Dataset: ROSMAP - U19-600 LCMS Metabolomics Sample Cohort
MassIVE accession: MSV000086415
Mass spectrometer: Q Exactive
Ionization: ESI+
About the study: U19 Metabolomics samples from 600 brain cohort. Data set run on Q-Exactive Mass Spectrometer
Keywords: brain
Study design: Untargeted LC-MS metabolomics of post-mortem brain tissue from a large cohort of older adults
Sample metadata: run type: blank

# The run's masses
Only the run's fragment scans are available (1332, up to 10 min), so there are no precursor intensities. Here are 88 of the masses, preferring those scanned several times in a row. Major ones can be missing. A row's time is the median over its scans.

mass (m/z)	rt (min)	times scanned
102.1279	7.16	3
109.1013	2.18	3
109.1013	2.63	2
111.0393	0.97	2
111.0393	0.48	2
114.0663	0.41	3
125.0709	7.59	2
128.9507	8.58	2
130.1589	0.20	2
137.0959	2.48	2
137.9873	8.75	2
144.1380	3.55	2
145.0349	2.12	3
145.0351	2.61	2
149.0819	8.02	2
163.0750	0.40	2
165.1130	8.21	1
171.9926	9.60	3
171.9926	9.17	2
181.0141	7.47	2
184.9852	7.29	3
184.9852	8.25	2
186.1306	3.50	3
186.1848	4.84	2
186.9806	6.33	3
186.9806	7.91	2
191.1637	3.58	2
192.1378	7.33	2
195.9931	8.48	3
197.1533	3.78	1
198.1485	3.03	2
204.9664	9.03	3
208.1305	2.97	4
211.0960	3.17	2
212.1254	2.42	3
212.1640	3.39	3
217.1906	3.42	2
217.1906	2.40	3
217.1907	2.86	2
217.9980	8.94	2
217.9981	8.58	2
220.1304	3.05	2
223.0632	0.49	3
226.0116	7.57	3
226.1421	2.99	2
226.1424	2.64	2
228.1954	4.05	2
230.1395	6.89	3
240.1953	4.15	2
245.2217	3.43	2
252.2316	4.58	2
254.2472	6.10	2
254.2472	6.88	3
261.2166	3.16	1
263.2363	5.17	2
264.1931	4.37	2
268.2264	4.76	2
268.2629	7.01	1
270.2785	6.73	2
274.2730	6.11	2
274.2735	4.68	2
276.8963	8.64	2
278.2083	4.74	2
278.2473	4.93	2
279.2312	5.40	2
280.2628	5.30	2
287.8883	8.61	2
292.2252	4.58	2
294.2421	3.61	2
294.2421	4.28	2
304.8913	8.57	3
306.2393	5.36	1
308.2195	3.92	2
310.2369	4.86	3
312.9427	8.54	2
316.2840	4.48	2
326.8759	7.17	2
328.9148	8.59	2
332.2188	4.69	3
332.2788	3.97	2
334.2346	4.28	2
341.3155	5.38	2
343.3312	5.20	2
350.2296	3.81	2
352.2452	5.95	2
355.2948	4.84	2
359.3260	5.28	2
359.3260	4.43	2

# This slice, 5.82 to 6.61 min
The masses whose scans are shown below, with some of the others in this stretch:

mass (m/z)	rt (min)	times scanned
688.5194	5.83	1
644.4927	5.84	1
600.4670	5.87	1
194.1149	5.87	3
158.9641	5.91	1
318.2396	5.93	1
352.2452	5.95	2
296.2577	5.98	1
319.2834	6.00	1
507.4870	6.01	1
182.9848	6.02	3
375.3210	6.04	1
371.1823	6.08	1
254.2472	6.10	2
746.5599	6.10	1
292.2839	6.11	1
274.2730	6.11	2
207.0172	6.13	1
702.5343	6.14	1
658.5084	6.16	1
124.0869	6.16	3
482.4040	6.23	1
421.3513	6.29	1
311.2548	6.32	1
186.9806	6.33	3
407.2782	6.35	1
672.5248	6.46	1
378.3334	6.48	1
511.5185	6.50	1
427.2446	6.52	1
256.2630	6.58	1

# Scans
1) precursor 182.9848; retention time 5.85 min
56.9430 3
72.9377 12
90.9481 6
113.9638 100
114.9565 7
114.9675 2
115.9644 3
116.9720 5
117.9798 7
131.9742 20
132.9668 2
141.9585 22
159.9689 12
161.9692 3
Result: Likely inorganic or metal-containing ion. Confidence 0.80.

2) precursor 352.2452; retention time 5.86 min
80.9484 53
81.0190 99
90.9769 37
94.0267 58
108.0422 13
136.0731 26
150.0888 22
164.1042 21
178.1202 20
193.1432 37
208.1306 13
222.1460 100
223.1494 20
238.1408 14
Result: Ion C18H35NNaO4+, likely [M+Na]+ of C18H35NO4; structure open. Confidence 0.79.
Annotated peaks: 94.0267: C3H5NNaO+ | 108.0422: C4H7NNaO+ | 136.0731: C6H11NNaO+ | 150.0888: C7H13NNaO+ | 164.1042: C8H15NNaO+ | 178.1202: C9H17NNaO+ | 193.1432: C9H21O4+ | 208.1306: C10H19NNaO2+ | 222.1460: C11H21NNaO2+ | 238.1408: C11H21NNaO3+

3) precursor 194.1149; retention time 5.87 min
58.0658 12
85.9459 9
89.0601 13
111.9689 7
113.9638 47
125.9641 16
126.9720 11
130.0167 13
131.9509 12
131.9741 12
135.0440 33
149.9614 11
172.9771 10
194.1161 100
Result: Likely inorganic or metal-containing ion. This scan alone may not settle the call. Confidence 0.77.

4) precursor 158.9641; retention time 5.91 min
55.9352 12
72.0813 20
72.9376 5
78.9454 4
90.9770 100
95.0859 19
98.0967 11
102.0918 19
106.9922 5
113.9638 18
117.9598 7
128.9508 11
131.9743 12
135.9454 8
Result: Likely salt cluster ion. This scan alone may not settle the call. Confidence 0.78.

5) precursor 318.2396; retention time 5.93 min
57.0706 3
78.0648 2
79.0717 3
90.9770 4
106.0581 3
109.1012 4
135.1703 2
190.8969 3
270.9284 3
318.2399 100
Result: Ion formula C18H33NNaO2+; adduct and structure open. Another ion of the same compound would help confirm this.

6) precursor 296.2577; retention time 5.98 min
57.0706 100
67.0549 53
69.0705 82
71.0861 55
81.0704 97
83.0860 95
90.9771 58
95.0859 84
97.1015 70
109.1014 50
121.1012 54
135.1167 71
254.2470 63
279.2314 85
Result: Ion formula C18H34NO2+; adduct and structure open. Confidence 1.00.
Annotated peaks: 57.0706: C4H9+ | 67.0549: C5H7+ | 69.0705: C5H9+ | 71.0861: C5H11+ | 81.0704: C6H9+ | 83.0860: C6H11+ | 95.0859: C7H11+ | 97.1015: C7H13+ | 109.1014: C8H13+ | 121.1012: C9H13+ | 135.1167: C10H15+ | 279.2314: C18H31O2+

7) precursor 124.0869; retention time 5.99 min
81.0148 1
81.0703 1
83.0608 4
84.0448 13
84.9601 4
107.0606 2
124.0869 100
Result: Ion formula probably C6H10N3+.

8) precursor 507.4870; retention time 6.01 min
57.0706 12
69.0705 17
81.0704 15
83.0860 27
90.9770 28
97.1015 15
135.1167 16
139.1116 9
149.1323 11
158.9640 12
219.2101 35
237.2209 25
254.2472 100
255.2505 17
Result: Ion formula probably C32H63N2O2+. This scan alone may not settle the call. Confidence 0.89.
Annotated peaks: 57.0706: C4H9+ | 69.0705: C5H9+ | 81.0704: C6H9+ | 83.0860: C6H11+ | 97.1015: C7H13+ | 135.1167: C10H15+ | 139.1116: C9H15O+ | 149.1323: C11H17+ | 219.2101: C16H27+ | 237.2209: C16H29O+ | 254.2472: C16H32NO+

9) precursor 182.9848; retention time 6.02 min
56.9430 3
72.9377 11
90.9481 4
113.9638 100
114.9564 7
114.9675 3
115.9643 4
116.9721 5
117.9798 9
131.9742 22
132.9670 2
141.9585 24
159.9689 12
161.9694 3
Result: Likely inorganic or metal-containing ion. Confidence 0.80.

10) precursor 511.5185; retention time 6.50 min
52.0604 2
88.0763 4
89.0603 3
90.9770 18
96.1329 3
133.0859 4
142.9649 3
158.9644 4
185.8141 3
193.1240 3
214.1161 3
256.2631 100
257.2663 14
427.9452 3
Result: Likely Palmitamide, CCCCCCCCCCCCCCCC(N)=O or a close isomer (C16H33NO, [2M+H]+). Confidence 0.76. Class: Fatty Acyls. Another ion of the same compound would help confirm this.
Annotated peaks: 256.2631: C16H34NO+

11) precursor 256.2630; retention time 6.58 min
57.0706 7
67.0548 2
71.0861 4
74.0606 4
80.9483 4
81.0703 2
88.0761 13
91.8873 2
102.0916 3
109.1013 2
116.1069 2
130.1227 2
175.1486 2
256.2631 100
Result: Appears at about the same time as scan 10, and the two masses fit one molecule, C16H33NO, as [2M+H]+ there and [M+H]+ here. Likely Palmitamide, CCCCCCCCCCCCCCCC(N)=O or a close isomer (C16H33NO, [M+H]+). Confidence 0.81. Class: Fatty Acyls.
Annotated peaks: 57.0706: C4H9+ | 67.0548: C5H7+ | 71.0861: C5H11+ | 74.0606: C3H8NO+ | 81.0703: C6H9+ | 88.0761: C4H10NO+ | 102.0916: C5H12NO+ | 109.1013: C8H13+ | 116.1069: C6H14NO+ | 130.1227: C7H16NO+ | 256.2631: precursor

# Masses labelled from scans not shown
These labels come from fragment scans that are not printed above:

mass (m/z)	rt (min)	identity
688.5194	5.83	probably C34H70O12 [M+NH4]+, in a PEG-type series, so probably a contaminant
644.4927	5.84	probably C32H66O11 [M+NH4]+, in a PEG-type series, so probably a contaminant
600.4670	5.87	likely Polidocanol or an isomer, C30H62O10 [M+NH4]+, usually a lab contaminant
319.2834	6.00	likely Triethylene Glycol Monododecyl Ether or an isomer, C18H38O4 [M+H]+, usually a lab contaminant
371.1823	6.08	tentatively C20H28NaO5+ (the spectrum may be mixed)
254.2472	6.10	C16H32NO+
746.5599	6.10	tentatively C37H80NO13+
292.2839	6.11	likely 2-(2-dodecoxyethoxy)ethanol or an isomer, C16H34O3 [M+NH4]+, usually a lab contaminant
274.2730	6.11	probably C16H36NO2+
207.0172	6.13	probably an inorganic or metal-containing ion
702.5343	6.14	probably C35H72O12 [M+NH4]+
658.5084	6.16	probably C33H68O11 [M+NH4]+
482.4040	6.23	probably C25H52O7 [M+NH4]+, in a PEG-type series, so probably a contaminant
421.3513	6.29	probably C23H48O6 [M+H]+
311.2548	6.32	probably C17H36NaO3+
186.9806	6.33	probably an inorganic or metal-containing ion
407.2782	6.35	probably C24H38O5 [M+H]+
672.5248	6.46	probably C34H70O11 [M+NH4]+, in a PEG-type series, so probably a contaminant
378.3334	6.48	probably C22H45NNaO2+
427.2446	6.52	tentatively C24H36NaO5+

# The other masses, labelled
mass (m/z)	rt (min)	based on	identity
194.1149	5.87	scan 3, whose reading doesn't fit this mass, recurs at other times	not assigned (perhaps background, or a peak's tail)
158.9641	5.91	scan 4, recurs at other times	probably a salt cluster ion (perhaps background, or a peak's tail)
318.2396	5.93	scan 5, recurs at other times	probably C18H33NNaO2+ (perhaps background, or a peak's tail)
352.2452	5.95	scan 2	probably C18H35NO4 [M+Na]+
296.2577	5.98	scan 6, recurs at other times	C18H34NO2+ (perhaps background, or a peak's tail)
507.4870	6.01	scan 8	tentatively C32H63N2O2+
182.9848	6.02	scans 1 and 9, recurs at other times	probably an inorganic or metal-containing ion (perhaps background, or a peak's tail)
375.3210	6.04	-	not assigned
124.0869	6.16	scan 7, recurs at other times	tentatively C6H10N3+ (perhaps background, or a peak's tail)
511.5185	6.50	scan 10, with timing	probably [2M+H]+ of the molecule that gives 256.2630 (likely Palmitamide or an isomer), usually a lab contaminant
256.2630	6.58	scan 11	likely Palmitamide or an isomer, C16H33NO [M+H]+, usually a lab contaminant

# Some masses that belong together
- At 6.58 min, 2 masses probably come from one molecule, likely Palmitamide or an isomer (C16H33NO), usually a lab contaminant: 256.2630 [M+H]+ and 511.5185 [2M+H]+.